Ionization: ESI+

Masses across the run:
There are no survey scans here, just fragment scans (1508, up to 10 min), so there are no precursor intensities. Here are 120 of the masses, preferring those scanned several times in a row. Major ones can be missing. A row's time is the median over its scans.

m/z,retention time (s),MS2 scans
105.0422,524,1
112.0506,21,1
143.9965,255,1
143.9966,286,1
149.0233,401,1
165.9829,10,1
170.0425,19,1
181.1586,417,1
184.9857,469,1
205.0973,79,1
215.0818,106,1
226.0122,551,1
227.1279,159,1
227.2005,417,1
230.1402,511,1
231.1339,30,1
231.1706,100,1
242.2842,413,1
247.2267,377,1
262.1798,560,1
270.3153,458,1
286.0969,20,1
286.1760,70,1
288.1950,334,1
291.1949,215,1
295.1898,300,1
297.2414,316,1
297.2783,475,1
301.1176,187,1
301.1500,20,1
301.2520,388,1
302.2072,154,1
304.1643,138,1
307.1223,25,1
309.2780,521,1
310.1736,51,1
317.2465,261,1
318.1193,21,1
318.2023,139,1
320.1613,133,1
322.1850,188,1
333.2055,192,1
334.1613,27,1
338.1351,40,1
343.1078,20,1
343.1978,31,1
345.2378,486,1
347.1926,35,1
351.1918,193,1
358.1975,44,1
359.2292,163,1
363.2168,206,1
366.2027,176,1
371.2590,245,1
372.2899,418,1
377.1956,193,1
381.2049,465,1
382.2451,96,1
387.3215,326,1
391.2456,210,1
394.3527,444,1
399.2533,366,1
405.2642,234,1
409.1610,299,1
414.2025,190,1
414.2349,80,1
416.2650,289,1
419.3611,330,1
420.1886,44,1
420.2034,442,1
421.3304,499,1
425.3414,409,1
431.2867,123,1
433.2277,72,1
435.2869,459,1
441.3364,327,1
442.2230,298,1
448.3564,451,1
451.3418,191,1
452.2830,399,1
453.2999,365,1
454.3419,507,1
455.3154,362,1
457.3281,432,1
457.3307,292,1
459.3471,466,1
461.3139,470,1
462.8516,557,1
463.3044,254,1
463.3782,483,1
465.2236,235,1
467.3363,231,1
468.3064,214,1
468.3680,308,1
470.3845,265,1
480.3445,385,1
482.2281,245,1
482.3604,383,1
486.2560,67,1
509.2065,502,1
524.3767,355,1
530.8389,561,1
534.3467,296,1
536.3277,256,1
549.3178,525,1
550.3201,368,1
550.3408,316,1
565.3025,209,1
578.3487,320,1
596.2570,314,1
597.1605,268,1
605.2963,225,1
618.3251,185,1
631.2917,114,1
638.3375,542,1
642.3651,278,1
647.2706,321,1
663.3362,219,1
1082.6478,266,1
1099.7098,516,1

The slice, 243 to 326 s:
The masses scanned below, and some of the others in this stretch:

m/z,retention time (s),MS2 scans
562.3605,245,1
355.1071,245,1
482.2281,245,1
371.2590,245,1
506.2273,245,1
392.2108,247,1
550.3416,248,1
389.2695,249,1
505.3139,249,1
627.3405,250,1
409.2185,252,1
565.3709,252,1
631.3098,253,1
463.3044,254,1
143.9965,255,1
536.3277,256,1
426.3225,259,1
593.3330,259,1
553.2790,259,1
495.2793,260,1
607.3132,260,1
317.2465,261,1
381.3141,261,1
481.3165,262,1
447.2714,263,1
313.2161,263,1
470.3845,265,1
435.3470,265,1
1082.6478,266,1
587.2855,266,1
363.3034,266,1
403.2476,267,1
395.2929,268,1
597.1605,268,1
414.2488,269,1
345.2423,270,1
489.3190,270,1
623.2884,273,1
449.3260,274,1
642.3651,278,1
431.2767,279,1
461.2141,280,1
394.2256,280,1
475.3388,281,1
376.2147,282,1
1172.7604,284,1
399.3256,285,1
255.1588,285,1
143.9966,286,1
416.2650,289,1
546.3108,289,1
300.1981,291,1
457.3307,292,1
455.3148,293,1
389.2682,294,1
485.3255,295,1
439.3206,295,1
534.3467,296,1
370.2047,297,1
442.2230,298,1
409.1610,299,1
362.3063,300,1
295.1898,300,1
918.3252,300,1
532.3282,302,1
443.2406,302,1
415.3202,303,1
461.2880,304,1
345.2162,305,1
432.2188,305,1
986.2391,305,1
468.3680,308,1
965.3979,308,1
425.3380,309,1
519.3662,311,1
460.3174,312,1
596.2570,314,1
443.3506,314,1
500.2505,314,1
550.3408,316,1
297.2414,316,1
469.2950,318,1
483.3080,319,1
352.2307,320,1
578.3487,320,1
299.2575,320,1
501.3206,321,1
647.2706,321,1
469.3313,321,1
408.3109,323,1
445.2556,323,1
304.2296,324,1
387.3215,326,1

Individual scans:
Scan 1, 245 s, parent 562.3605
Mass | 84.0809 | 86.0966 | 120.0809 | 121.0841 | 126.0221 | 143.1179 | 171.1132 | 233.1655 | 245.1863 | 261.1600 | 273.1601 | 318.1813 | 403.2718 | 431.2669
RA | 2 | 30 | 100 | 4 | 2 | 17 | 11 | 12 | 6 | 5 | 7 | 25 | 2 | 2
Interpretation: Likely formula C29H47N5O6 ([M+H]+, ion C29H48N5O6+). (p = 0.99).
Annotated peaks: 86.0966 = C5H12N+; 120.0809 = C8H10N+; 143.1179 = C7H15N2O+; 171.1132 = C8H15N2O2+; 233.1655 = C14H21N2O+; 245.1863 = C12H25N2O3+; 261.1600 = C15H21N2O2+; 273.1601 = C16H21N2O2+; 318.1813 = C17H24N3O3+

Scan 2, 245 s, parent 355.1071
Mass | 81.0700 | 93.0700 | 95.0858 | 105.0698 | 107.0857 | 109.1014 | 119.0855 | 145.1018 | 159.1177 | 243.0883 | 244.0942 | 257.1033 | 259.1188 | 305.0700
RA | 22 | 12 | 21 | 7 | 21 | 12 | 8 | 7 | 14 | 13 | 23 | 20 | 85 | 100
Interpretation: Likely formula C14H18N4O5S ([M+H]+, ion C14H19N4O5S+). (p = 0.81).
Annotated peaks: 81.0700 = C6H9+; 93.0700 = C7H9+; 95.0858 = C7H11+; 105.0698 = C8H9+; 107.0857 = C8H11+; 109.1014 = C8H13+; 119.0855 = C9H11+; 145.1018 = C11H13+; 159.1177 = C12H15+; 243.0883 = C12H11N4O2+; 244.0942 = C9H14N3O5+; 257.1033 = C13H13N4O2+; 259.1188 = C13H15N4O2+ (CH4O3S lost); 305.0700 = C13H13N4O3S+

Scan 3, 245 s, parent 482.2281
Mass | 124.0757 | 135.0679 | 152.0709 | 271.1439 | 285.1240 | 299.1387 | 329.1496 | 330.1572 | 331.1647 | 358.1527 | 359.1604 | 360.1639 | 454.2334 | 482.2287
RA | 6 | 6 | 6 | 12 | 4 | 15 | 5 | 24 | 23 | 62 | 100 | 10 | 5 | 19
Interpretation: Likely formula C26H31N3O6 ([M+H]+, ion C26H32N3O6+). (p = 0.78).
Annotated peaks: 124.0757 = C7H10NO+; 152.0709 = C8H10NO2+; 271.1439 = C16H19N2O2+; 299.1387 = C17H19N2O3+; 329.1496 = C18H21N2O4+; 330.1572 = C18H22N2O4+•; 331.1647 = C18H23N2O4+; 358.1527 = C19H22N2O5+•; 359.1604 = C19H23N2O5+; 454.2334 = C25H32N3O5+ (CO lost); 482.2287 = C26H32N3O6+ precursor

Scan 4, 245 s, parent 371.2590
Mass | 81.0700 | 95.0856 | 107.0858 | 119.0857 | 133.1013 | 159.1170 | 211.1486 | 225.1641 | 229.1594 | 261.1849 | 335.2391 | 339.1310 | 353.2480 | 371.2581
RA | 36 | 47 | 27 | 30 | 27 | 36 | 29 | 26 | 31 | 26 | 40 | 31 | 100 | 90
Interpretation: Losses from the precursor: H2O to 353.2480, 2 H2O to 335.2391. By mass alone: 159.1170 C12H15+, 133.1013 C10H13+, 119.0857 C9H11+, 107.0858 C8H11+, 95.0856 C7H11+, 81.0700 C6H9+. No confident formula. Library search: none.

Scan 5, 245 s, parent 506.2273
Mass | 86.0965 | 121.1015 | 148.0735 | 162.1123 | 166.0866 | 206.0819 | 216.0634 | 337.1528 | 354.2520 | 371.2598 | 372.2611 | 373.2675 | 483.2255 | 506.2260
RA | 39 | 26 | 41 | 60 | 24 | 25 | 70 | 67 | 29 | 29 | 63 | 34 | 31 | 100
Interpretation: Ion formula probably C26H33N3NaO6+. This scan alone may not settle the call. (p = 0.71).
Annotated peaks: 86.0965 = C5H12N+; 121.1015 = C9H13+; 148.0735 = C7H11NNaO+; 162.1123 = C7H16NO3+; 166.0866 = C9H12NO2+; 206.0819 = C11H12NO3+; 216.0634 = C10H11NNaO3+; 337.1528 = C18H22N2NaO3+; 506.2260 = C26H33N3NaO6+ precursor

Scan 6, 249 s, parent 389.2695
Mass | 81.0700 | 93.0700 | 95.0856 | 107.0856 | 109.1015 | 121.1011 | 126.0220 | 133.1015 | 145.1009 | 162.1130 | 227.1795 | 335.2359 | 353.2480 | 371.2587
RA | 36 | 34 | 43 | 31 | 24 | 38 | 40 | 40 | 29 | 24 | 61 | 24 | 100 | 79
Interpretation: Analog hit: cholic acid | CC(CCC(=O)O)C1CCC2C3C(O)CC4CC(O)CCC4(C)C3CC(O)C12C | [M+H-H2O]+ | delta -2.0157 | -H2. Ion formula C24H37O4+. The link is tentative.
Annotated peaks: 81.0700 = C6H9+; 93.0700 = C7H9+; 95.0856 = C7H11+; 107.0856 = C8H11+; 109.1015 = C8H13+; 121.1011 = C9H13+; 133.1015 = C10H13+; 145.1009 = C11H13+; 227.1795 = C17H23+; 335.2359 = C24H31O+ (3 H2O lost); 353.2480 = C24H33O2+ (2 H2O lost); 371.2587 = C24H35O3+ (H2O lost)

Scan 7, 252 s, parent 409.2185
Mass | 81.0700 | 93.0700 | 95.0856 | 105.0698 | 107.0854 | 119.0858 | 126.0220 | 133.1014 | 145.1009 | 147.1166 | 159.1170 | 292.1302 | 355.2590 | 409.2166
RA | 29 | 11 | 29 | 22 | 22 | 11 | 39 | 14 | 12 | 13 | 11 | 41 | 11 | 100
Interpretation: By mass alone: 159.1170 C12H15+, 147.1166 C11H15+, 145.1009 C11H13+, 133.1014 C10H13+, 119.0858 C9H11+, 107.0854 C8H11+, 105.0698 C8H9+, 95.0856 C7H11+, 93.0700 C7H9+, 81.0700 C6H9+. No confident formula. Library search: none.

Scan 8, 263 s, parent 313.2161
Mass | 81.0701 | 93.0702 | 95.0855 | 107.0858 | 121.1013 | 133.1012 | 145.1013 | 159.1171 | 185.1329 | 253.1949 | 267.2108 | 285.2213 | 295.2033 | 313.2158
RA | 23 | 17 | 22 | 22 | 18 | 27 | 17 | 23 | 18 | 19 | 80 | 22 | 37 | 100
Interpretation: The ion is C21H29O2+. (p = 0.99).
Annotated peaks: 81.0701 = C6H9+; 93.0702 = C7H9+; 95.0855 = C7H11+; 107.0858 = C8H11+; 121.1013 = C9H13+; 133.1012 = C10H13+; 145.1013 = C11H13+; 159.1171 = C12H15+; 185.1329 = C14H17+; 253.1949 = C19H25+ (C2H4O2 lost); 267.2108 = C20H27+ (CH2O2 lost); 285.2213 = C20H29O+ (CO lost); 313.2158 = C21H29O2+ precursor

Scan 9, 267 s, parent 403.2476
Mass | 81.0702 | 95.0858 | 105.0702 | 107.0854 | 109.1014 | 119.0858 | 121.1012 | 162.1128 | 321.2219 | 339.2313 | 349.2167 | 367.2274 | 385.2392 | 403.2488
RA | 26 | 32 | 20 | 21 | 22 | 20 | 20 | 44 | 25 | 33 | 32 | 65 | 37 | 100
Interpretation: The ion is C24H35O5+. (p = 1.00).
Annotated peaks: 81.0702 = C6H9+; 95.0858 = C7H11+; 105.0702 = C8H9+; 107.0854 = C8H11+; 109.1014 = C8H13+; 119.0858 = C9H11+; 121.1012 = C9H13+; 321.2219 = C23H29O+; 339.2313 = C23H31O2+ (CH2O2 + H2O lost); 349.2167 = C24H29O2+ (3 H2O lost); 367.2274 = C24H31O3+ (2 H2O lost); 385.2392 = C24H33O4+ (H2O lost); 403.2488 = C24H35O5+ precursor

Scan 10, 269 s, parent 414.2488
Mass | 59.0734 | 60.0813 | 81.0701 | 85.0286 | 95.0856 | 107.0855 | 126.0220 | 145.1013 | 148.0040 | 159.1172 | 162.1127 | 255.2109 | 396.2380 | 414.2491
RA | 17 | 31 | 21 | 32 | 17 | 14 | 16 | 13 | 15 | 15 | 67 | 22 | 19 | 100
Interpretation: Likely formula C21H35NO7 ([M+H]+, ion C21H36NO7+). (p = 0.90).
Annotated peaks: 60.0813 = C3H10N+; 81.0701 = C6H9+; 85.0286 = C4H5O2+; 95.0856 = C7H11+; 107.0855 = C8H11+; 145.1013 = C11H13+; 159.1172 = C12H15+; 162.1127 = C7H16NO3+; 255.2109 = C19H27+; 396.2380 = C21H34NO6+ (H2O lost); 414.2491 = C21H36NO7+ precursor

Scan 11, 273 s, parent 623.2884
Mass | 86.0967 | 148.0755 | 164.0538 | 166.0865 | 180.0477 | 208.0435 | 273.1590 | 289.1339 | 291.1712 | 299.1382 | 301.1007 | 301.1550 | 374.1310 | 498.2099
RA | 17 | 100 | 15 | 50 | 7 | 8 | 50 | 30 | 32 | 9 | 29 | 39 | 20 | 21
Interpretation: Ion formula probably C33H43N4O6S+. (p = 0.66).
Annotated peaks: 86.0967 = C5H12N+; 148.0755 = C9H10NO+; 164.0538 = C9H10NS+; 166.0865 = C9H12NO2+; 180.0477 = C9H10NOS+; 208.0435 = C10H10NO2S+; 273.1590 = C16H21N2O2+; 291.1712 = C16H23N2O3+; 374.1310 = C22H20N3OS+; 498.2099 = C31H32NO3S+

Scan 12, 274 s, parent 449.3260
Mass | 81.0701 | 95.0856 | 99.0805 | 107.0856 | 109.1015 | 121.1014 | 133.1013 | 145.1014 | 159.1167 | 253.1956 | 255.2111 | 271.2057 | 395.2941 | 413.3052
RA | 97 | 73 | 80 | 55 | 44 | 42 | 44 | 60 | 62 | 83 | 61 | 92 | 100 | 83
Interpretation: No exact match. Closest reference: cholic acid, CC(CCC(=O)O)C1CCC2C3C(O)CC4CC(O)CCC4(C)C3CC(O)C12C ([M+H-H2O]+ 391.2843), shifted by +58.0419 (+C3H6O). That gives C27H45O5+. Treat the relationship as a lead only.
Annotated peaks: 81.0701 = C6H9+; 95.0856 = C7H11+; 107.0856 = C8H11+; 109.1015 = C8H13+; 121.1014 = C9H13+; 133.1013 = C10H13+; 145.1014 = C11H13+; 159.1167 = C12H15+; 271.2057 = C19H27O+; 395.2941 = C27H39O2+ (3 H2O lost); 413.3052 = C27H41O3+ (2 H2O lost)

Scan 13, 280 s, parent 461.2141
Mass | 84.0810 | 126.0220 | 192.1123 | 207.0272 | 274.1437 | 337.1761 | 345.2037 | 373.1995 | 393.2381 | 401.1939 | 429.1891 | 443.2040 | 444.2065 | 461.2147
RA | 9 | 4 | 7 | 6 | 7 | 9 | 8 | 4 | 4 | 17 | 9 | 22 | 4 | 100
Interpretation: Ion C21H29N6O6+; neutral C21H28N6O6, RDBE 11; structure open.
Annotated peaks: 84.0810 = C5H10N+; 192.1123 = C8H12N6+•; 274.1437 = C16H20NO3+; 373.1995 = C18H25N6O3+ (C3H4O3 lost); 401.1939 = C19H25N6O4+ (C2H4O2 lost); 429.1891 = C20H25N6O5+ (CH4O lost); 443.2040 = C21H27N6O5+ (H2O lost); 461.2147 = C21H29N6O6+ precursor

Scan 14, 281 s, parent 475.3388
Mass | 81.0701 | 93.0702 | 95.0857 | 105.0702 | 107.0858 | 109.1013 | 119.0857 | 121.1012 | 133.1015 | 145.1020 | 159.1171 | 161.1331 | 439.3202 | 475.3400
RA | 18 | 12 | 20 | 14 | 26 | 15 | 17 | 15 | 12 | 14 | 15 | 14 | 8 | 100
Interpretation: The ion is C29H47O5+. (p = 0.99).
Annotated peaks: 81.0701 = C6H9+; 93.0702 = C7H9+; 95.0857 = C7H11+; 105.0702 = C8H9+; 107.0858 = C8H11+; 109.1013 = C8H13+; 119.0857 = C9H11+; 121.1012 = C9H13+; 133.1015 = C10H13+; 145.1020 = C11H13+; 159.1171 = C12H15+; 161.1331 = C12H17+; 439.3202 = C29H43O3+ (2 H2O lost); 475.3400 = C29H47O5+ precursor

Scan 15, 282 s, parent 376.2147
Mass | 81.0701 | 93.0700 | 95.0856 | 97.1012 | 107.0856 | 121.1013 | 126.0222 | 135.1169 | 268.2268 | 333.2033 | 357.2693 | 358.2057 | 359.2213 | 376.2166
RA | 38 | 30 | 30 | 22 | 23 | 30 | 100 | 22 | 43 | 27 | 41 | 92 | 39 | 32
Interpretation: The ion is C18H34NO5S+. (p = 1.00).
Annotated peaks: 81.0701 = C6H9+; 93.0700 = C7H9+; 95.0856 = C7H11+; 97.1012 = C7H13+; 107.0856 = C8H11+; 121.1013 = C9H13+; 126.0222 = C2H8NO3S+; 135.1169 = C10H15+; 268.2268 = C16H30NO2+; 358.2057 = C18H32NO4S+ (H2O lost); 376.2166 = C18H34NO5S+ precursor

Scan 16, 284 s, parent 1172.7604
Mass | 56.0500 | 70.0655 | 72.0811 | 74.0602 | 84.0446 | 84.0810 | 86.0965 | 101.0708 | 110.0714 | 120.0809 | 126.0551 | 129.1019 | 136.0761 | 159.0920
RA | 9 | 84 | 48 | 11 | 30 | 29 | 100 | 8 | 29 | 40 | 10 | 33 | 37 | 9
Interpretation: By mass alone: 159.0920 C10H11N2+, 136.0761 C8H10NO+, 126.0551 C6H8NO2+, 120.0809 C8H10N+, 101.0708 C4H9N2O+, 86.0965 C5H12N+, 84.0810 C5H10N+, 84.0446 C4H6NO+, 74.0602 C3H8NO+, 72.0811 C4H10N+, 70.0655 C4H8N+, 56.0500 C3H6N+. Commonly read as 136.0761 (tyrosine immonium), 120.0809 (phenylalanine immonium), 86.0965 (leucine or isoleucine immonium), though other structures fit. No confident formula. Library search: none.

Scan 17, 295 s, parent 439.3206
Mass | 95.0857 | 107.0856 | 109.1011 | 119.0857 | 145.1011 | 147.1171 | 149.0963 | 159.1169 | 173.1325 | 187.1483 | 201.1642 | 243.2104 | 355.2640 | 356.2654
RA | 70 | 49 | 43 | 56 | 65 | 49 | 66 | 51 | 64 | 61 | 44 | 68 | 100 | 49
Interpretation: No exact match. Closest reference: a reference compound, CC(=CCCC(C)C1CCC2(C)C3=CCC4C(C)(C)C(=O)CCC4(C)C3CCC12C)C(=O)O ([M+H]+ 455.3520), shifted by -16.0313 (-CH4). Likely C29H42O3, observed as [M+H]+. The formula is firmer than the structure.
Annotated peaks: 95.0857 = C7H11+; 107.0856 = C8H11+; 109.1011 = C8H13+; 119.0857 = C9H11+; 145.1011 = C11H13+; 147.1171 = C11H15+; 149.0963 = C10H13O+; 159.1169 = C12H15+; 173.1325 = C13H17+; 187.1483 = C14H19+; 201.1642 = C15H21+

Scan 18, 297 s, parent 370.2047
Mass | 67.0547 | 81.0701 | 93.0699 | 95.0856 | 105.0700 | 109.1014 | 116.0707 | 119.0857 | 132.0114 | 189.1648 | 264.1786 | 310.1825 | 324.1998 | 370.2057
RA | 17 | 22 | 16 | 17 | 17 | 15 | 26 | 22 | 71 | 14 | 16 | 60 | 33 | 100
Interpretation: Likely formula C19H31NO4S ([M+H]+, ion C19H32NO4S+). (p = 0.87). Class: Carboxylic acids and derivatives.
Annotated peaks: 67.0547 = C5H7+; 81.0701 = C6H9+; 93.0699 = C7H9+; 95.0856 = C7H11+; 105.0700 = C8H9+; 109.1014 = C8H13+; 116.0707 = C5H10NO2+; 119.0857 = C9H11+; 132.0114 = C4H6NO2S+; 189.1648 = C14H21+; 264.1786 = C16H26NS+; 310.1825 = C17H28NO2S+ (C2H4O2 lost); 324.1998 = C18H30NO2S+ (CH2O2 lost); 370.2057 = C19H32NO4S+ precursor

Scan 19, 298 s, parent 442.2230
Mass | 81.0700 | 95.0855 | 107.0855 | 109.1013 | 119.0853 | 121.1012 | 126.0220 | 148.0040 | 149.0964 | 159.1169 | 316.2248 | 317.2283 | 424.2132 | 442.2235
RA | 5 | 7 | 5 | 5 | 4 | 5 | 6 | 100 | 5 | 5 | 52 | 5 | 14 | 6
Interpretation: Ion formula probably C20H37NNaO6S+. (p = 0.60).
Annotated peaks: 81.0700 = C6H9+; 95.0855 = C7H11+; 107.0855 = C8H11+; 109.1013 = C8H13+; 119.0853 = C9H11+; 121.1012 = C9H13+; 126.0220 = C2H8NO3S+; 149.0964 = C10H13O+; 159.1169 = C12H15+; 316.2248 = C18H31NNaO2+; 424.2132 = C20H35NNaO5S+ (H2O lost); 442.2235 = C20H37NNaO6S+ precursor

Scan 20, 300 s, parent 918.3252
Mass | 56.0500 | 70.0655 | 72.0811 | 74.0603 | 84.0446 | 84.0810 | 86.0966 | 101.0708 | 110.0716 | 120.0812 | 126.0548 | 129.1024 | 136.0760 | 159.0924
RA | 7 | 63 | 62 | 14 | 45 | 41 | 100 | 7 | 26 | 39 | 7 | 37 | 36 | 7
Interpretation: By mass alone: 136.0760 C8H10NO+, 129.1024 C6H13N2O+, 120.0812 C8H10N+, 101.0708 C4H9N2O+, 86.0966 C5H12N+, 84.0810 C5H10N+, 84.0446 C4H6NO+, 74.0603 C3H8NO+, 72.0811 C4H10N+, 70.0655 C4H8N+, 56.0500 C3H6N+. Commonly read as 136.0760 (tyrosine immonium), 120.0812 (phenylalanine immonium), 86.0966 (leucine or isoleucine immonium), though other structures fit. No confident formula. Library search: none.

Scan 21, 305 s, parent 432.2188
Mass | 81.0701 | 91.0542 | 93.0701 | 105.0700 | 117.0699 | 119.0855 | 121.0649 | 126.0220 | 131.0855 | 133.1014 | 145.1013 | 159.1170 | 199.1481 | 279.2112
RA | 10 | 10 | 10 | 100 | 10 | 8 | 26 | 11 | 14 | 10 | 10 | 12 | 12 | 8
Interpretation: Ion C24H34NO4S+; neutral C24H33NO4S, RDBE 9; structure open.
Annotated peaks: 81.0701 = C6H9+; 91.0542 = C7H7+; 93.0701 = C7H9+; 105.0700 = C8H9+; 117.0699 = C9H9+; 119.0855 = C9H11+; 121.0649 = C8H9O+; 126.0220 = C2H8NO3S+; 131.0855 = C10H11+; 133.1014 = C10H13+; 145.1013 = C11H13+; 159.1170 = C12H15+; 199.1481 = C15H19+; 279.2112 = C21H27+

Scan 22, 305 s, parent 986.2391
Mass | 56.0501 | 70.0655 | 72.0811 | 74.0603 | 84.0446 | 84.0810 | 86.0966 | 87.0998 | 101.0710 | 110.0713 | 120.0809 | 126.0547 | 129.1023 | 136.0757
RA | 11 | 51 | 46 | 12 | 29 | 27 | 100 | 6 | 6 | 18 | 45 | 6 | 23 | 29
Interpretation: By mass alone: 120.0809 C8H10N+, 110.0713 C5H8N3+, 101.0710 C4H9N2O+, 86.0966 C5H12N+, 84.0810 C5H10N+, 84.0446 C4H6NO+, 74.0603 C3H8NO+, 72.0811 C4H10N+, 70.0655 C4H8N+, 56.0501 C3H6N+. Commonly read as 120.0809 (phenylalanine immonium), 110.0713 (histidine immonium), 86.0966 (leucine or isoleucine immonium), though other structures fit. No confident formula. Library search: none.

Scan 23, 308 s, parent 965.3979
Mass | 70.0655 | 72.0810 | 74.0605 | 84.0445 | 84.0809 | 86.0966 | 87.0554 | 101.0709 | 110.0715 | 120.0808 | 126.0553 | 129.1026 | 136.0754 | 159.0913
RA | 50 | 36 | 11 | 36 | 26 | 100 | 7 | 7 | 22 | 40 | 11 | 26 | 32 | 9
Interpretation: By mass alone: 159.0913 C10H11N2+, 129.1026 C6H13N2O+, 126.0553 C6H8NO2+, 120.0808 C8H10N+, 101.0709 C4H9N2O+, 87.0554 C3H7N2O+, 86.0966 C5H12N+, 84.0809 C5H10N+, 84.0445 C4H6NO+, 74.0605 C3H8NO+, 72.0810 C4H10N+, 70.0655 C4H8N+. Commonly read as 120.0808 (phenylalanine immonium), 86.0966 (leucine or isoleucine immonium), 84.0809 (lysine or pipecolate immonium), though other structures fit. No confident formula. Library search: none.

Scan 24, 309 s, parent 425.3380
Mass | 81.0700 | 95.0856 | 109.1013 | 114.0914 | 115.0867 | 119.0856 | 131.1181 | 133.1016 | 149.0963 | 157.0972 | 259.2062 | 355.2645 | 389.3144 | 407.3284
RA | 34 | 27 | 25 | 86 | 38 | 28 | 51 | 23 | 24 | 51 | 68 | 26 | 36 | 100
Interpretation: Ion formula probably C24H45N2O4+. (p = 0.77).
Annotated peaks: 81.0700 = C6H9+; 95.0856 = C7H11+; 109.1013 = C8H13+; 114.0914 = C6H12NO+; 115.0867 = C5H11N2O+; 119.0856 = C9H11+; 131.1181 = C6H15N2O+; 133.1016 = C10H13+; 149.0963 = C10H13O+; 157.0972 = C7H13N2O2+; 407.3284 = C24H43N2O3+ (H2O lost)

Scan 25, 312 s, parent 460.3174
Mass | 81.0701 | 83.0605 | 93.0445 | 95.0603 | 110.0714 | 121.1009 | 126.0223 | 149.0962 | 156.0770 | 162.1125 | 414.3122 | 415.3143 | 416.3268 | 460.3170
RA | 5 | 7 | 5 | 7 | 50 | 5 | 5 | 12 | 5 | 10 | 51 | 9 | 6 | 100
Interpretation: Formula only (level 4): C26H41N3O4, [M+H]+.
Annotated peaks: 81.0701 = C6H9+; 83.0605 = C4H7N2+; 93.0445 = C5H5N2+; 95.0603 = C5H7N2+; 110.0714 = C5H8N3+; 121.1009 = C9H13+; 149.0962 = C10H13O+; 156.0770 = C6H10N3O2+; 162.1125 = C7H16NO3+; 414.3122 = C25H40N3O2+ (CH2O2 lost); 416.3268 = C25H42N3O2+ (CO2 lost); 460.3170 = C26H42N3O4+ precursor

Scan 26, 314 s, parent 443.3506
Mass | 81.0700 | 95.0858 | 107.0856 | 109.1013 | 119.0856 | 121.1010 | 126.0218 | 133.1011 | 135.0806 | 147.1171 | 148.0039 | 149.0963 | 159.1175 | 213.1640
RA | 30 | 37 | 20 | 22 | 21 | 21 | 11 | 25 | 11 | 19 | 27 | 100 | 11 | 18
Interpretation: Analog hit: 11-oxo-alpha-amyrin | CC1CCC2(C)CCC3(C)C(=CC(=O)C4C5(C)CCC(O)C(C)(C)C5CCC43C)C2C1C | [M+H]+ | delta +1.9793 | +O -CH2. Ion C29H47O3+, neutral C29H46O3. The formula is firmer than the structure.
Annotated peaks: 81.0700 = C6H9+; 95.0858 = C7H11+; 107.0856 = C8H11+; 109.1013 = C8H13+; 119.0856 = C9H11+; 121.1010 = C9H13+; 133.1011 = C10H13+; 135.0806 = C9H11O+; 147.1171 = C11H15+; 149.0963 = C10H13O+; 159.1175 = C12H15+

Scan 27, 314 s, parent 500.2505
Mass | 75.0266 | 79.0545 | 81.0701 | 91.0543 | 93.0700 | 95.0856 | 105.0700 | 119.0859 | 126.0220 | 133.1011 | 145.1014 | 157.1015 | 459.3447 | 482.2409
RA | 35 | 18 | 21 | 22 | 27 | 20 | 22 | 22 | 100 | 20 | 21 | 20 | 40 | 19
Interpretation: Losses from the precursor: H2O to 482.2409. By mass alone: 157.1015 C12H13+, 145.1014 C11H13+, 133.1011 C10H13+, 119.0859 C9H11+, 105.0700 C8H9+, 95.0856 C7H11+, 93.0700 C7H9+, 91.0543 C7H7+, 81.0701 C6H9+, 79.0545 C6H7+. Commonly read as 91.0543 (benzyl or tropylium), though other structures fit. No confident formula. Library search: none.

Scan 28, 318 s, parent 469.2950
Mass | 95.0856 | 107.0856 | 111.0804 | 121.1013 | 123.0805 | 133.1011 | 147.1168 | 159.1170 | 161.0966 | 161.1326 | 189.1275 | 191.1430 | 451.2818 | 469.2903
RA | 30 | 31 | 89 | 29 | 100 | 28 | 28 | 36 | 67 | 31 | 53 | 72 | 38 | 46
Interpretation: The ion is C29H41O5+. (p = 0.99).
Annotated peaks: 95.0856 = C7H11+; 107.0856 = C8H11+; 111.0804 = C7H11O+; 121.1013 = C9H13+; 123.0805 = C8H11O+; 133.1011 = C10H13+; 147.1168 = C11H15+; 159.1170 = C12H15+; 161.0966 = C11H13O+; 161.1326 = C12H17+; 189.1275 = C13H17O+; 191.1430 = C13H19O+; 469.2903 = C29H41O5+ precursor

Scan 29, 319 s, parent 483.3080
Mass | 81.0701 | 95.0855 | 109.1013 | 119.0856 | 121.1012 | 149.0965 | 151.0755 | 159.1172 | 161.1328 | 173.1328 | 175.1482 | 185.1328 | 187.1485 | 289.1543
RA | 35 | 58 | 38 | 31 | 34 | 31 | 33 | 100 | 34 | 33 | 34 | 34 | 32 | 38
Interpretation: The ion is C30H43O5+. (p = 0.99).
Annotated peaks: 81.0701 = C6H9+; 95.0855 = C7H11+; 109.1013 = C8H13+; 119.0856 = C9H11+; 121.1012 = C9H13+; 149.0965 = C10H13O+; 151.0755 = C9H11O2+; 159.1172 = C12H15+; 161.1328 = C12H17+; 173.1328 = C13H17+; 175.1482 = C13H19+; 185.1328 = C14H17+; 187.1485 = C14H19+

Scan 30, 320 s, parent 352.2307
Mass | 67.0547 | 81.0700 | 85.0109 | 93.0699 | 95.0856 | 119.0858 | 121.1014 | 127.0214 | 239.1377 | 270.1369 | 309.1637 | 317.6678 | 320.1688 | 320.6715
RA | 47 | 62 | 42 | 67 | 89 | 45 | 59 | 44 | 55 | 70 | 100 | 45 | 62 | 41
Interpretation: By mass alone: 121.1014 C9H13+, 119.0858 C9H11+, 95.0856 C7H11+, 93.0699 C7H9+, 81.0700 C6H9+, 67.0547 C5H7+. No confident formula. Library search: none.

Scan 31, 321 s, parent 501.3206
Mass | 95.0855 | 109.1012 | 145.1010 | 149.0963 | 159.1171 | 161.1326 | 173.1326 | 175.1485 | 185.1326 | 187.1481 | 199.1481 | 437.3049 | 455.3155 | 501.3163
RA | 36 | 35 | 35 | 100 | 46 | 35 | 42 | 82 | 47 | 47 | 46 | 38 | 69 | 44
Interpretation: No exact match. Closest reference: Arjungenin, CC1(C)CCC2(C(=O)O)CCC3(C)C(=CCC4C5(C)CC(O)C(O)C(C)(CO)C5CCC43C)C2C1O ([M+H-H2O]+ 487.3418), shifted by +13.9793 (+O -H2). Ion formula C30H45O6+. Treat the relationship as a lead only.
Annotated peaks: 95.0855 = C7H11+; 109.1012 = C8H13+; 145.1010 = C11H13+; 149.0963 = C10H13O+; 159.1171 = C12H15+; 161.1326 = C12H17+; 173.1326 = C13H17+; 175.1485 = C13H19+; 185.1326 = C14H17+; 187.1481 = C14H19+; 199.1481 = C15H19+; 455.3155 = C29H43O4+ (CH2O2 lost); 501.3163 = C30H45O6+ precursor

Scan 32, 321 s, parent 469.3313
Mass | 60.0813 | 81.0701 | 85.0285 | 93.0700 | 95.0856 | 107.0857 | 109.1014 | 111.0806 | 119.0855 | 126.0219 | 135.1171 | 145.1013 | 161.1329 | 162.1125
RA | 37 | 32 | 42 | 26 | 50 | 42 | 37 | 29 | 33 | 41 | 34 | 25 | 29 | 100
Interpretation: The ion is C30H45O4+. (p = 0.99).
Annotated peaks: 81.0701 = C6H9+; 85.0285 = C4H5O2+; 93.0700 = C7H9+; 95.0856 = C7H11+; 107.0857 = C8H11+; 109.1014 = C8H13+; 111.0806 = C7H11O+; 119.0855 = C9H11+; 135.1171 = C10H15+; 145.1013 = C11H13+; 161.1329 = C12H17+
Ranked candidates for C30H44O4 [M+H]+: Schisanlactone E, C=C(C)C1CCC2C3(C)CCC(C(C)C4CC=C(C)C(=O)O4)C3(C)CCC23CC13CCC(=O)O 6%; CC1(C(=O)O)CCC2(C)CCC3(C)C(=C2C1)CC(=O)C1C2(C)CCC(=O)C(C)(C)C2CCC13C 5%; none of these 89%

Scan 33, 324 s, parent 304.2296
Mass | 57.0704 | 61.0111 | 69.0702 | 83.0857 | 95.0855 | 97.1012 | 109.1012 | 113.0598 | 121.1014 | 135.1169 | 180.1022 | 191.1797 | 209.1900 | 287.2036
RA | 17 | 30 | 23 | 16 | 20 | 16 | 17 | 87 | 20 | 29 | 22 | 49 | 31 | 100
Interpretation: The ion is C16H34NO2S+. (p = 0.92).
Annotated peaks: 57.0704 = C4H9+; 61.0111 = C2H5S+; 69.0702 = C5H9+; 83.0857 = C6H11+; 95.0855 = C7H11+; 97.1012 = C7H13+; 109.1012 = C8H13+; 113.0598 = C6H9O2+; 121.1014 = C9H13+; 135.1169 = C10H15+; 191.1797 = C14H23+; 209.1900 = C14H25O+; 287.2036 = C16H31O2S+ (NH3 lost)

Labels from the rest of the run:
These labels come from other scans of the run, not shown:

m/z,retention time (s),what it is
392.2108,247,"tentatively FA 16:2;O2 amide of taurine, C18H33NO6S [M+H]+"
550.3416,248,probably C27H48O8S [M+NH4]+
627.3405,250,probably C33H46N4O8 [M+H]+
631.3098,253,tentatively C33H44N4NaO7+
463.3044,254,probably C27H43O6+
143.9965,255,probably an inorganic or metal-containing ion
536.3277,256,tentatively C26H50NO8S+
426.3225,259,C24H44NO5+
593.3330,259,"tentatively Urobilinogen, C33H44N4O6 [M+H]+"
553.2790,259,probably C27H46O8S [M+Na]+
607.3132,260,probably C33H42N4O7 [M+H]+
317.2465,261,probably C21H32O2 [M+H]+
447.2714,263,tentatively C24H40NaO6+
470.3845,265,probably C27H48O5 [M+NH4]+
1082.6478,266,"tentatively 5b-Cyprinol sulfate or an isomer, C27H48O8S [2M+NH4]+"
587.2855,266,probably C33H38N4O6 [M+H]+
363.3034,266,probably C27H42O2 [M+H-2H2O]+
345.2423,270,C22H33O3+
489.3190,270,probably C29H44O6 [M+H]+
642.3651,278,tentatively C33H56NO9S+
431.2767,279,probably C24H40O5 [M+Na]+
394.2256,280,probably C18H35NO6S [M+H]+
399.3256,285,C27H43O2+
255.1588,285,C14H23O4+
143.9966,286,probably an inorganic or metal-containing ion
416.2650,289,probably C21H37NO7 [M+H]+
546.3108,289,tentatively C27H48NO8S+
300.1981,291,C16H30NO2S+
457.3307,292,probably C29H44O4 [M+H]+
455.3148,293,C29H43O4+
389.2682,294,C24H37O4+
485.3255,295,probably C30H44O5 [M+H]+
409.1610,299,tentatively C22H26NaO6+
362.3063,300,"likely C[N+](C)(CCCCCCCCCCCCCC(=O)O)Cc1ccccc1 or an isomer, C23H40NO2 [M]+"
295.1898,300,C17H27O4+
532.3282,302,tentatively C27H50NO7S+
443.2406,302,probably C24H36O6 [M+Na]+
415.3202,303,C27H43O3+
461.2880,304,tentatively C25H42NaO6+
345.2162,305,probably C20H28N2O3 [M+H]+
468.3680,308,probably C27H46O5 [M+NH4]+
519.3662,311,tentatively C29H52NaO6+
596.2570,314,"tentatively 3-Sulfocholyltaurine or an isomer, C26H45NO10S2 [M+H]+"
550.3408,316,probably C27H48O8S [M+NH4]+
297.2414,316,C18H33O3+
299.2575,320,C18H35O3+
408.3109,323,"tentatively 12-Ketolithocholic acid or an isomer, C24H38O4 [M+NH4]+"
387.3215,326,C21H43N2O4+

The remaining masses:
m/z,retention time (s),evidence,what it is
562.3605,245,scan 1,probably C29H47N5O6 [M+H]+
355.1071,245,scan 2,probably C14H18N4O5S [M+H]+
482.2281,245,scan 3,probably C26H31N3O6 [M+H]+
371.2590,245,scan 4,unlabelled
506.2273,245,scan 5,tentatively C26H33N3NaO6+
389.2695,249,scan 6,C24H37O4+
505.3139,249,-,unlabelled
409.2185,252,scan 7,unlabelled
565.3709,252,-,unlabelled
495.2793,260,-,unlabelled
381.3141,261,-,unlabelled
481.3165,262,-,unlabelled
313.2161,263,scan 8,C21H29O2+
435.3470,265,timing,probably [M+H-H2O]+ of the molecule that gives 470.3845 (C27H48O5)
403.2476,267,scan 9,C24H35O5+
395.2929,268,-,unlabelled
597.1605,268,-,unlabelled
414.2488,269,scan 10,probably C21H35NO7 [M+H]+
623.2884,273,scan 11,tentatively C33H43N4O6S+
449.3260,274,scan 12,C27H45O5+
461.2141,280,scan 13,C21H29N6O6+
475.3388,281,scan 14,C29H47O5+
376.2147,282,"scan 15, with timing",probably [M+H-H2O]+ of the molecule that gives 394.2256 (C18H35NO6S)
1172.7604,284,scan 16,unlabelled
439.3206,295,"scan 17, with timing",probably [M+H-H2O]+ of the molecule that gives 457.3307 (C29H44O4)
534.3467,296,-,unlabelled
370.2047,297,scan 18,probably C19H31NO4S [M+H]+
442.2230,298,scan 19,tentatively C20H37NNaO6S+
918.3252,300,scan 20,unlabelled
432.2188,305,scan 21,C24H34NO4S+
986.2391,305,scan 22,unlabelled
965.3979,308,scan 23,unlabelled
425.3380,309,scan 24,tentatively C24H45N2O4+
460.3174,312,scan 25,probably C26H41N3O4 [M+H]+
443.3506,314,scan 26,probably C29H46O3 [M+H]+
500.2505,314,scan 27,unlabelled
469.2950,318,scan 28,C29H41O5+
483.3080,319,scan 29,C30H43O5+
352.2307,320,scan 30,unlabelled
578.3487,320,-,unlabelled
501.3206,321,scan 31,C30H45O6+
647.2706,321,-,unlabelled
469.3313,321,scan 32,C30H45O4+
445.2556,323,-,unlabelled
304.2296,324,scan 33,C16H34NO2S+

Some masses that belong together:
- At 265 s, 2 masses probably come from one molecule, C27H48O5: 470.3845 [M+NH4]+ and 435.3470 [M+H-H2O]+.
- At 280 s, 2 masses probably come from one molecule, C18H35NO6S: 394.2256 [M+H]+ and 376.2147 [M+H-H2O]+.
- At 292 s, 2 masses probably come from one molecule, C29H44O4: 457.3307 [M+H]+ and 439.3206 [M+H-H2O]+.